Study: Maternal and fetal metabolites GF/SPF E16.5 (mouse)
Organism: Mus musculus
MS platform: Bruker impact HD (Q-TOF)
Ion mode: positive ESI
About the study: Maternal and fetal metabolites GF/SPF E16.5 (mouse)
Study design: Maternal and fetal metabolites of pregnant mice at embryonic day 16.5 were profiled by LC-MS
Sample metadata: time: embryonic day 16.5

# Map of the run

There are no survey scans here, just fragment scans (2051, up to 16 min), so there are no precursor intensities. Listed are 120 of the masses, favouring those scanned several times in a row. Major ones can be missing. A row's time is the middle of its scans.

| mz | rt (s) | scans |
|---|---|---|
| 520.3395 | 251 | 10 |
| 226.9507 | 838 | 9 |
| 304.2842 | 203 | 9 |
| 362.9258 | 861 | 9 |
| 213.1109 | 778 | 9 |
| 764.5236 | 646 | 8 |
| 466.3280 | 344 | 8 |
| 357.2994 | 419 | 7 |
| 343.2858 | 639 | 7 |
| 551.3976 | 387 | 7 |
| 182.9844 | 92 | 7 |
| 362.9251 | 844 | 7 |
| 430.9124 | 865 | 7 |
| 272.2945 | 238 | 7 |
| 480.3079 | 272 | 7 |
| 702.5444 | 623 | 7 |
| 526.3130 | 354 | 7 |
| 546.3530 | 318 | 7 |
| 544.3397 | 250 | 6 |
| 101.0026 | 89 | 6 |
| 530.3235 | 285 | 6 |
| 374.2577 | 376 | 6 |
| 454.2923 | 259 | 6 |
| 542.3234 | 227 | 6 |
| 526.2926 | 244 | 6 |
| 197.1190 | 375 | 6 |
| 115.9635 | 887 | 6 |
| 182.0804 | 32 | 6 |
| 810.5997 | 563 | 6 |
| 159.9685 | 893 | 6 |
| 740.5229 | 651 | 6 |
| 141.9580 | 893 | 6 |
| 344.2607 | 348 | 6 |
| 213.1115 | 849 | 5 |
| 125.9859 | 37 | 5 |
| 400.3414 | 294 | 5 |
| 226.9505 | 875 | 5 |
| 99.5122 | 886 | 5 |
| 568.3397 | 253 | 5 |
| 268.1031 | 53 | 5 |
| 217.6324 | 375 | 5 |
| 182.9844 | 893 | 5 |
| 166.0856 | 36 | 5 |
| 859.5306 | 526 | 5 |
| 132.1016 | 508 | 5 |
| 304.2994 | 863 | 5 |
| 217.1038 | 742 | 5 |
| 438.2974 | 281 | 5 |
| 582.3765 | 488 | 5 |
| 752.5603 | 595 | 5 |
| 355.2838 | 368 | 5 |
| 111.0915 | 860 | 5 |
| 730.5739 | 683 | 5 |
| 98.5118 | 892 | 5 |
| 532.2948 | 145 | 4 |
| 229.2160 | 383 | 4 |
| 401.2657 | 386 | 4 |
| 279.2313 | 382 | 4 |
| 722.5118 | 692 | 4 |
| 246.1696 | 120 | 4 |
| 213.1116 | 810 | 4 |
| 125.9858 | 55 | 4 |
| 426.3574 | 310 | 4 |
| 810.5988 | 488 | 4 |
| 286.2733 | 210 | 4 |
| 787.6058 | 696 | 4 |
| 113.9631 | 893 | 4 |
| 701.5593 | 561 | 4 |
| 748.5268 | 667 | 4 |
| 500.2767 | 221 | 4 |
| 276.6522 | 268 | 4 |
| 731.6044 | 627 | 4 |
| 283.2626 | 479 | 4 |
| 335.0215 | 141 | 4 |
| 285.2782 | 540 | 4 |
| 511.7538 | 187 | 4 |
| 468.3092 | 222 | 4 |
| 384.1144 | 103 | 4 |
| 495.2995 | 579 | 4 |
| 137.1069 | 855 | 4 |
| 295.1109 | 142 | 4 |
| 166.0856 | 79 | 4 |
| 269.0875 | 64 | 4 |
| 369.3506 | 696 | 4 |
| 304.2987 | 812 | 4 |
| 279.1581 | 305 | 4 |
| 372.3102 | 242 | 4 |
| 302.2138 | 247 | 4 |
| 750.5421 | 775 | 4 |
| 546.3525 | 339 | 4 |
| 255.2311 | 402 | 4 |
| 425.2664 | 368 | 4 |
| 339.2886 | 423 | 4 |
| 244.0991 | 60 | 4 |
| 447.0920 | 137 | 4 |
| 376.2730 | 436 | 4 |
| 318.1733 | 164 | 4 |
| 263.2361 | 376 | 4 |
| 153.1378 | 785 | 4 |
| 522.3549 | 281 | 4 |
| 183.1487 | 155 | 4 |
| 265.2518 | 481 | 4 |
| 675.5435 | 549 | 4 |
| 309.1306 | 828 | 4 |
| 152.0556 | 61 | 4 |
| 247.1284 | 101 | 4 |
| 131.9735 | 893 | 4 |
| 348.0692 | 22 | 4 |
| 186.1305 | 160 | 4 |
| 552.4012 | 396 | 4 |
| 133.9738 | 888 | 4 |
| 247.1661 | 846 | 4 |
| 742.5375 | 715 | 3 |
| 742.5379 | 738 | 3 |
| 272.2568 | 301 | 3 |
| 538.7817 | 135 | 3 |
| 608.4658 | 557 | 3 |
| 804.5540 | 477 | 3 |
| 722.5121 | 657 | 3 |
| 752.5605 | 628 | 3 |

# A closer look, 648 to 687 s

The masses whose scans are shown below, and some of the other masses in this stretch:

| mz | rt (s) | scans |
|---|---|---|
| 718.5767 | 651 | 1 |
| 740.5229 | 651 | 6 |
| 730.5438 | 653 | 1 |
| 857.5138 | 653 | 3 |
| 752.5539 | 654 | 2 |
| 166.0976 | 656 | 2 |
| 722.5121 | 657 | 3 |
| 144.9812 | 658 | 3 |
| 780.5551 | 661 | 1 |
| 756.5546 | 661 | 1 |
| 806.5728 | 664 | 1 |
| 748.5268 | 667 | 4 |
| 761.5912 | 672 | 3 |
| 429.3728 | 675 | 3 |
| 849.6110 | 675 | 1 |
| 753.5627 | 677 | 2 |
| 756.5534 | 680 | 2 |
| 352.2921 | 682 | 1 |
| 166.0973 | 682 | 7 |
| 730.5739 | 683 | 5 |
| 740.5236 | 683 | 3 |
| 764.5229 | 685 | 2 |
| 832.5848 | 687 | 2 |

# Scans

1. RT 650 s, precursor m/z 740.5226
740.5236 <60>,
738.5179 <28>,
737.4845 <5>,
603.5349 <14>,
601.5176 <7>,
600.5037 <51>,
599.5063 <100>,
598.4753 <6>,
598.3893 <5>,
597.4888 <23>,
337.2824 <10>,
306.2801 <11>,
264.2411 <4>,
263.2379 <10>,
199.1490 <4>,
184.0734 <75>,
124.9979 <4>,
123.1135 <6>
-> The ion is C41H75NO8P+.
Annotated peaks:
- m/z 184.0734 C5H15NO4P+
- m/z 263.2379 C18H31O+
- m/z 306.2801 C20H36NO+
- m/z 597.4888 C39H65O4+
- m/z 601.5176 C39H69O4+ (loss of C2H6NO4P)
- m/z 603.5349 C39H71O4+ (loss of C2H4NO4P)
- m/z 740.5236 C41H75NO8P+ (precursor)

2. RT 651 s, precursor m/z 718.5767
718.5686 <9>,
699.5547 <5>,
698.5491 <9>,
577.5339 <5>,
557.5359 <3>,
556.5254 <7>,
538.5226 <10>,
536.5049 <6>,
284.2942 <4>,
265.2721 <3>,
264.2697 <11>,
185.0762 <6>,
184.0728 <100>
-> Lipid: PC O-32:1 (C40H80NO7P, [M+H]+).
Annotated peaks:
- m/z 184.0728 C5H15NO4P+
- m/z 556.5254 C34H70NO4+ (loss of C6H11O3P)

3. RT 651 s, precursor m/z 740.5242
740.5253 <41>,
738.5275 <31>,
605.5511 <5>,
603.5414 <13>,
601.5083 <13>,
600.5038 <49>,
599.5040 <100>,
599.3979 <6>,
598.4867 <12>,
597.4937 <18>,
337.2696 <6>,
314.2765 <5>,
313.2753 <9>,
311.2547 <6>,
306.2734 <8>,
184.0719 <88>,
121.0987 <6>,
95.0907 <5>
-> The ion is C41H75NO8P+. Likely class: Glycerophospholipids. A better scan would help confirm this.
Annotated peaks:
- m/z 184.0719 C5H15NO4P+
- m/z 311.2547 C19H35O3+
- m/z 599.5040 C39H67O4+ (loss of C2H8NO4P)
- m/z 605.5511 C39H73O4+ (loss of C2H2NO4P)
- m/z 740.5253 C41H75NO8P+ (precursor)

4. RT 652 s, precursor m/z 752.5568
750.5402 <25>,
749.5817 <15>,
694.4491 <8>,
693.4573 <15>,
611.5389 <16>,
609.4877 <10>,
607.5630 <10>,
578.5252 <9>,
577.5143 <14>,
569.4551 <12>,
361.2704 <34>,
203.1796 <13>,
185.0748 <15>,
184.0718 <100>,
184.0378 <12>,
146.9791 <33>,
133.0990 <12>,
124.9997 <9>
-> Best ion formula, uncertain: C43H79NO7P+.
Annotated peaks:
- m/z 124.9997 C2H6O4P+
- m/z 184.0378 C11H6NO2+
- m/z 184.0718 C5H15NO4P+
- m/z 203.1796 C15H23+
- m/z 361.2704 C23H37O3+
- m/z 577.5143 C37H69O4+ (loss of C6H10NO3P)
- m/z 607.5630 C39H75O4+ (loss of C4H4NO3P)
- m/z 609.4877 C40H65O4+
- m/z 611.5389 C41H71O3+ (loss of C2H8NO4P)

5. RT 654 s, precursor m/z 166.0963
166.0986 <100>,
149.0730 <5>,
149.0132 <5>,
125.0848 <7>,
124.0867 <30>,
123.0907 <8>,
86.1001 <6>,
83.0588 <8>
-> Candidate ion formulas, none certain: C8H12N3O+, score 0.57. If right, neutral C8H11N3O, [M+H]+. Under C8H12N3O+: fragments: 124.0867 C6H10N3+, 123.0907 C7H11N2+. Neutral losses: C2H2O to 124.0867, HNCO to 123.0907.

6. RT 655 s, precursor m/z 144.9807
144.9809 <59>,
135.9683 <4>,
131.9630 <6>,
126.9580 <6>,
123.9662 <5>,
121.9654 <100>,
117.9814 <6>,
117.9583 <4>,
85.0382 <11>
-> Likely inorganic or metal-containing ion. A better scan would help confirm this.

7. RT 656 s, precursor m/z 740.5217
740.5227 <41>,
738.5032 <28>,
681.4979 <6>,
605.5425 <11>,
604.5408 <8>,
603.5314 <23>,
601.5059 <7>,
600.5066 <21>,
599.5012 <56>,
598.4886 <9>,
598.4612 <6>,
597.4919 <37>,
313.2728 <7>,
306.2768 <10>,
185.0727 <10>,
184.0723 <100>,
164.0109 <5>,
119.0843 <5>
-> The ion is C41H75NO8P+. Likely class: Glycerophospholipids.
Annotated peaks:
- m/z 119.0843 C9H11+
- m/z 164.0109 C4H7NO4P+
- m/z 184.0723 C5H15NO4P+
- m/z 306.2768 C20H36NO+
- m/z 313.2728 C19H37O3+
- m/z 599.5012 C39H67O4+ (loss of C2H8NO4P)
- m/z 603.5314 C39H71O4+ (loss of C2H4NO4P)
- m/z 740.5227 C41H75NO8P+ (precursor)

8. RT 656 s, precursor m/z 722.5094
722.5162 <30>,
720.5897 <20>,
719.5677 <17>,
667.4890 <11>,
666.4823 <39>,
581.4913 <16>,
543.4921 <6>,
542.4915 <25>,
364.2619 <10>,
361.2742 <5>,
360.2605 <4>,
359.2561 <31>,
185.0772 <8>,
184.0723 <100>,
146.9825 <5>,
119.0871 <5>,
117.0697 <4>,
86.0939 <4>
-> The ion is C41H73NO7P+. Likely class: Glycerophospholipids.
Annotated peaks:
- m/z 117.0697 C9H9+
- m/z 146.9825 C4H4O4P+
- m/z 184.0723 C5H15NO4P+
- m/z 359.2561 C23H35O3+
- m/z 361.2742 C23H37O3+
- m/z 542.4915 C36H64NO2+ (loss of C5H9O5P)
- m/z 581.4913 C39H65O3+ (loss of C2H8NO4P)
- m/z 666.4823 C38H69NO6P+ (loss of C3H4O)
- m/z 667.4890 C38H70NO6P+•
- m/z 722.5162 C41H73NO7P+ (precursor)

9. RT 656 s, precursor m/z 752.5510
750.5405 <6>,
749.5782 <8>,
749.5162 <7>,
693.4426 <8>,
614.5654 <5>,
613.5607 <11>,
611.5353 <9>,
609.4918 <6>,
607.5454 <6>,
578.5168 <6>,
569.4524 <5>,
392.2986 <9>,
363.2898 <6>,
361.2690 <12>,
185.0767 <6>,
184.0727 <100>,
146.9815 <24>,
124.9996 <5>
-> Candidate ion formulas, none certain: C41H80NNaO7P+, score 0.10.

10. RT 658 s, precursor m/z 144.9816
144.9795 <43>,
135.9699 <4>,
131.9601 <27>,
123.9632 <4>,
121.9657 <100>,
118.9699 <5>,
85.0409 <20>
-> Likely inorganic or metal-containing ion.

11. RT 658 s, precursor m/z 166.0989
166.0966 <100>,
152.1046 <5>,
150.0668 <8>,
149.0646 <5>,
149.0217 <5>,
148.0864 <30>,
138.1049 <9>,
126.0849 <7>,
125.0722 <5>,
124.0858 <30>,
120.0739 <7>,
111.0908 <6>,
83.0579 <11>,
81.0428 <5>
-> Neutral losses: CO to 138.1049.

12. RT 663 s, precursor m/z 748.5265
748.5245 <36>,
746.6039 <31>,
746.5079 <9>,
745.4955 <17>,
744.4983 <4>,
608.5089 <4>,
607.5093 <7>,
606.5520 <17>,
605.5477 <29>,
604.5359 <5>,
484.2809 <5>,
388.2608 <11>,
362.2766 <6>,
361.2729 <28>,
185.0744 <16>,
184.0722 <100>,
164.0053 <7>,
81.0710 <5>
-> The ion is C43H75NO7P+. Likely class: Glycerophospholipids.
Annotated peaks:
- m/z 184.0722 C5H15NO4P+
- m/z 361.2729 C23H37O3+
- m/z 484.2809 C25H43NO6P+
- m/z 605.5477 C39H73O4+ (loss of C4H2NO3P)
- m/z 607.5093 C41H67O3+ (loss of C2H8NO4P)
- m/z 748.5245 C43H75NO7P+ (precursor)

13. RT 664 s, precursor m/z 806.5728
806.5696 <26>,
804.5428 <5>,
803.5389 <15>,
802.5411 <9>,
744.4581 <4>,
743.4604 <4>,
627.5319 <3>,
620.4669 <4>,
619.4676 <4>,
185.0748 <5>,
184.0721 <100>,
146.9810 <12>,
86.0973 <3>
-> Ion C46H81NO8P+, likely [M+H]+ of C46H80NO8P; structure open.
Annotated peaks:
- m/z 184.0721 C5H15NO4P+
- m/z 806.5696 C46H81NO8P+ (precursor)

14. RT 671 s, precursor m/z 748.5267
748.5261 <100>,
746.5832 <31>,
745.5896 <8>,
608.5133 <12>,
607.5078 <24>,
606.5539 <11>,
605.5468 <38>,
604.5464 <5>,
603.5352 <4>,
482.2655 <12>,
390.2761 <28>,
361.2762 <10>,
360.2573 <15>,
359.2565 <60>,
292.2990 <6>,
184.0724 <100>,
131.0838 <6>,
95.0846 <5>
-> The ion is C43H75NO7P+. Likely class: Glycerophospholipids.
Annotated peaks:
- m/z 95.0846 C7H11+
- m/z 131.0838 C10H11+
- m/z 184.0724 C5H15NO4P+
- m/z 292.2990 C20H38N+
- m/z 359.2565 C23H35O3+
- m/z 361.2762 C26H35N+•
- m/z 482.2655 C25H41NO6P+
- m/z 604.5464 C42H70NO+ (loss of CH5O6P)
- m/z 605.5468 C39H73O4+ (loss of C4H2NO3P)
- m/z 607.5078 C41H67O3+ (loss of C2H8NO4P)
- m/z 608.5133 C37H71NO3P+ (loss of C6H4O4)
- m/z 748.5261 C43H75NO7P+ (precursor)

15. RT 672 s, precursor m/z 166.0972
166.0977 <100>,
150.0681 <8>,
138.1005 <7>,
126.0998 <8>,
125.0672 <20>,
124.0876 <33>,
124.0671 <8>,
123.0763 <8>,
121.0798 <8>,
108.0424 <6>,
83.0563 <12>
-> Best ion formula, uncertain: C8H12N3O+.

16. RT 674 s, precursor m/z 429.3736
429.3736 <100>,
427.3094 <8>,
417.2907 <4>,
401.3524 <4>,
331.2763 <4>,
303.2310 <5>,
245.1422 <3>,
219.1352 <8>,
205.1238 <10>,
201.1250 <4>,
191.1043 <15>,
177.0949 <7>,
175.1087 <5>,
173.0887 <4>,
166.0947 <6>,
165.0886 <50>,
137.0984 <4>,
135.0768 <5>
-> The ion is C29H49O2+. A better scan would help confirm this.

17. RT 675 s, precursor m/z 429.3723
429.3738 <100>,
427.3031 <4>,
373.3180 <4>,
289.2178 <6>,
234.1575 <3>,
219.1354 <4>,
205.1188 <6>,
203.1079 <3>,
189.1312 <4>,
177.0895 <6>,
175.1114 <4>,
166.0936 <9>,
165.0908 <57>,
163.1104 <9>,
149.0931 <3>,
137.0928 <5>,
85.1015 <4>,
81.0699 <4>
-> The ion is C29H49O2+.
Annotated peaks:
- m/z 81.0699 C6H9+
- m/z 85.1015 C6H13+
- m/z 163.1104 C11H15O+
- m/z 165.0908 C10H13O2+
- m/z 175.1114 C12H15O+
- m/z 177.0895 C11H13O2+
- m/z 429.3738 C29H49O2+ (precursor)

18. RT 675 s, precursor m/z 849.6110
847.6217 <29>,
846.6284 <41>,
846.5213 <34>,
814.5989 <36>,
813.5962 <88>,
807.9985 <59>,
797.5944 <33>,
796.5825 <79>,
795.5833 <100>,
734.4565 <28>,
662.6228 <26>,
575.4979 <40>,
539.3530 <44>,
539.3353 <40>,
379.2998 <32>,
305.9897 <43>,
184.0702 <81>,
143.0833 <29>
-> Best ion formula, uncertain: C48H86N2O8P+.

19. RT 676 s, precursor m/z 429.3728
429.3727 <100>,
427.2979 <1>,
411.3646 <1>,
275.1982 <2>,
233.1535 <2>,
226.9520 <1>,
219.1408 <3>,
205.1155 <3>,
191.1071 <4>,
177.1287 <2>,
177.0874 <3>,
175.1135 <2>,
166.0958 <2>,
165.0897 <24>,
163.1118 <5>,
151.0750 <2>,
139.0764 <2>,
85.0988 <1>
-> The ion is C29H49O2+.
Annotated peaks:
- m/z 151.0750 C9H11O2+
- m/z 163.1118 C11H15O+
- m/z 165.0897 C10H13O2+
- m/z 191.1071 C12H15O2+
- m/z 233.1535 C15H21O2+ (loss of C14H28)
- m/z 275.1982 C18H27O2+ (loss of C11H22)
- m/z 429.3727 C29H49O2+ (precursor)

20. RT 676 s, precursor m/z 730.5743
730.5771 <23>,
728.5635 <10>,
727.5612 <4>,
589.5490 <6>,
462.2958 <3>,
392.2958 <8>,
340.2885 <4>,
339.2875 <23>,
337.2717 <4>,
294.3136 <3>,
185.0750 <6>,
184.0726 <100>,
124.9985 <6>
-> The ion is C41H81NO7P+. Likely class: Glycerophospholipids.
Annotated peaks:
- m/z 124.9985 C2H6O4P+
- m/z 184.0726 C5H15NO4P+
- m/z 337.2717 C21H37O3+
- m/z 339.2875 C21H39O3+
- m/z 392.2958 C27H38NO+
- m/z 730.5771 C41H81NO7P+ (precursor)

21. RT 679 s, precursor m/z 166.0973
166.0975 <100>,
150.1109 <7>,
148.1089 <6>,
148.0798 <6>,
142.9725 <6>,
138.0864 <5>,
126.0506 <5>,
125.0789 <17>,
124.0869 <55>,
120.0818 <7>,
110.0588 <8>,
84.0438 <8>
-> Ion C8H12N3O+, likely [M+H]+ of C8H11N3O; structure open. A better scan would help confirm this.
Annotated peaks:
- m/z 84.0438 C4H6NO+ (loss of C4H6N2)
- m/z 110.0588 C6H8NO+ (loss of C2H4N2)
- m/z 124.0869 C6H10N3+ (loss of C2H2O)
- m/z 166.0975 C8H12N3O+ (precursor)
Candidates for C8H11N3O [M+H]+, with the chance of each:
- 28% N-(4,6-dimethylpyrimidin-2-yl)acetamide, CC(=O)Nc1nc(C)cc(C)n1
- 4% N-(2,4-diaminophenyl)acetamide, CC(=O)Nc1ccc(N)cc1N
- 68% other

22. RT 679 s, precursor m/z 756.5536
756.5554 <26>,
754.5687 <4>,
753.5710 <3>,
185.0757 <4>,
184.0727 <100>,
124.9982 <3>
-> Ion C42H79NO8P+, likely [M+H]+ of C42H78NO8P; structure open. Likely class: Glycerophospholipids.
Annotated peaks:
- m/z 184.0727 C5H15NO4P+
- m/z 756.5554 C42H79NO8P+ (precursor)

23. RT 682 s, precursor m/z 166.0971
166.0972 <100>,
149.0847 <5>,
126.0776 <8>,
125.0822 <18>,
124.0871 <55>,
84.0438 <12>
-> Ion C8H12N3O+, likely [M+H]+ of C8H11N3O; structure open.
Annotated peaks:
- m/z 84.0438 C4H6NO+ (loss of C4H6N2)
- m/z 124.0871 C6H10N3+ (loss of C2H2O)
- m/z 166.0972 C8H12N3O+ (precursor)
Candidates for C8H11N3O [M+H]+, with the chance of each:
- 7% CC(=O)Nc1nc(N)ccc1C (in silico)
- 3% CC(=O)Nc1ccc(C)c(N)n1 (in silico)
- 90% other

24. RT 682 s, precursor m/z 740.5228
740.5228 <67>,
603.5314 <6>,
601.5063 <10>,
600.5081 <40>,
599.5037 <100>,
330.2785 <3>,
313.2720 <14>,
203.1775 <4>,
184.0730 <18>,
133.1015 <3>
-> The ion is C41H75NO8P+. Likely class: Glycerophospholipids.
Annotated peaks:
- m/z 184.0730 C5H15NO4P+
- m/z 313.2720 C19H37O3+
- m/z 599.5037 C39H67O4+ (loss of C2H8NO4P)
- m/z 603.5314 C39H71O4+ (loss of C2H4NO4P)
- m/z 740.5228 C41H75NO8P+ (precursor)

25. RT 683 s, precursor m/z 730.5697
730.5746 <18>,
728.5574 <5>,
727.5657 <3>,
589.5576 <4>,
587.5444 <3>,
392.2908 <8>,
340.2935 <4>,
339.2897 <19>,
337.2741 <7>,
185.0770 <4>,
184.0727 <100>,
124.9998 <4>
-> The ion is C41H81NO7P+. Likely class: Glycerophospholipids.
Annotated peaks:
- m/z 124.9998 C2H6O4P+
- m/z 184.0727 C5H15NO4P+
- m/z 337.2741 C21H37O3+
- m/z 339.2897 C21H39O3+
- m/z 730.5746 C41H81NO7P+ (precursor)

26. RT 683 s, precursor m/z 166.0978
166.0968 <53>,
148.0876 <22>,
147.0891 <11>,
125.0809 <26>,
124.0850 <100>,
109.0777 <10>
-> Best ion formula, uncertain: C8H12N3O+. A better scan would help confirm this. Some main peaks are unassigned, so the spectrum may be mixed.

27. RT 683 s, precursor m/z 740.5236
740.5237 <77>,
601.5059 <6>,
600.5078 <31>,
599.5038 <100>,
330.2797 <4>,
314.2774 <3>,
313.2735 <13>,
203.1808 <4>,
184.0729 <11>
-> The ion is C41H75NO8P+. Likely class: Glycerophospholipids.
Annotated peaks:
- m/z 184.0729 C5H15NO4P+
- m/z 313.2735 C19H37O3+
- m/z 599.5038 C39H67O4+ (loss of C2H8NO4P)
- m/z 740.5237 C41H75NO8P+ (precursor)

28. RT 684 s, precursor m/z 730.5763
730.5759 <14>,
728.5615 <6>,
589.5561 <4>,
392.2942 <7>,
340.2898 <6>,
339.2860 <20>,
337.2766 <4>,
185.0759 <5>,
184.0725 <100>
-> The ion is C41H81NO7P+.
Annotated peaks:
- m/z 184.0725 C5H15NO4P+
- m/z 339.2860 C21H39O3+
- m/z 392.2942 C27H38NO+
- m/z 730.5759 C41H81NO7P+ (precursor)

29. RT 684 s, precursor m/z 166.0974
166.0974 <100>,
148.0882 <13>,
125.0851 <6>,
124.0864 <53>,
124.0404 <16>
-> Ion C8H12N3O+, likely [M+H]+ of C8H11N3O; structure open.
Annotated peaks:
- m/z 124.0864 C6H10N3+ (loss of C2H2O)
- m/z 166.0974 C8H12N3O+ (precursor)
Candidates for C8H11N3O [M+H]+, with the chance of each:
- 10% CC(=O)Nc1ccc(C)c(N)n1 (in silico)
- 4% CC(=O)Nc1cc(C)cc(N)n1 (in silico)
- 3% CC(=O)Nc1nc(N)ccc1C (in silico)
- 83% other

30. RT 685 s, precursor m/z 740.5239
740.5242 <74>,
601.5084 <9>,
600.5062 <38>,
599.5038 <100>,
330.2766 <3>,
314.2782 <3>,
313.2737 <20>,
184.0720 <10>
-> The ion is C41H75NO8P+. Likely class: Glycerophospholipids.
Annotated peaks:
- m/z 184.0720 C5H15NO4P+
- m/z 313.2737 C19H37O3+
- m/z 599.5038 C39H67O4+ (loss of C2H8NO4P)
- m/z 740.5242 C41H75NO8P+ (precursor)

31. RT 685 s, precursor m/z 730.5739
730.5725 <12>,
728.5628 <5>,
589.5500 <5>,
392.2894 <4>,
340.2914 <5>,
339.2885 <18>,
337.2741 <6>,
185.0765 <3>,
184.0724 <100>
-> The ion is C41H81NO7P+. Likely class: Glycerophospholipids.
Annotated peaks:
- m/z 184.0724 C5H15NO4P+
- m/z 337.2741 C21H37O3+
- m/z 339.2885 C21H39O3+
- m/z 392.2894 C20H43NO4P+
- m/z 589.5500 C39H73O3+ (loss of C2H8NO4P)
- m/z 730.5725 C41H81NO7P+ (precursor)

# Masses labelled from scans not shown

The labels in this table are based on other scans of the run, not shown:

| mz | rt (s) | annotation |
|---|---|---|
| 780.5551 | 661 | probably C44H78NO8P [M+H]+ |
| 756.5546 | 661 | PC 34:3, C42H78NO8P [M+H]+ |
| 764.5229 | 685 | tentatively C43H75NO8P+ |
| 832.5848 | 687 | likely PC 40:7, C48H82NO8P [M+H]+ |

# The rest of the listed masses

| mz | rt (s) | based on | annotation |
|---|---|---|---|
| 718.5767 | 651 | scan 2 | PC O-32:1, C40H80NO7P [M+H]+ |
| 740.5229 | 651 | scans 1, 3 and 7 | C41H75NO8P+ |
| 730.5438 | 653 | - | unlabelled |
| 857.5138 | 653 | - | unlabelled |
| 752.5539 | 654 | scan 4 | tentatively C43H79NO7P+ |
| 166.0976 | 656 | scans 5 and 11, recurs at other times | unlabelled (perhaps background, or a peak's tail) |
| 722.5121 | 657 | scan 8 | C41H73NO7P+ |
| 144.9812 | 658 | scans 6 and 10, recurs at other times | probably an inorganic or metal-containing ion (perhaps background, or a peak's tail) |
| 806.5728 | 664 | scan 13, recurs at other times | probably C46H80NO8P [M+H]+ (perhaps background, or a peak's tail) |
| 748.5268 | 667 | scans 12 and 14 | C43H75NO7P+ |
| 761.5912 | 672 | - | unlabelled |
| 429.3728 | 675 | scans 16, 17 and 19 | probably C29H49O2+ |
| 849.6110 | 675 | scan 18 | tentatively C48H86N2O8P+ |
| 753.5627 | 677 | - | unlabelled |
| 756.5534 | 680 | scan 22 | probably C42H78NO8P [M+H]+ |
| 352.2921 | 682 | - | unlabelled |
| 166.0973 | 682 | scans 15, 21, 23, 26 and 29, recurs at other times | probably C8H11N3O [M+H]+ (perhaps background, or a peak's tail) |
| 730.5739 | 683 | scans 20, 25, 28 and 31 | C41H81NO7P+ |
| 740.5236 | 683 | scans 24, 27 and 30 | C41H75NO8P+ |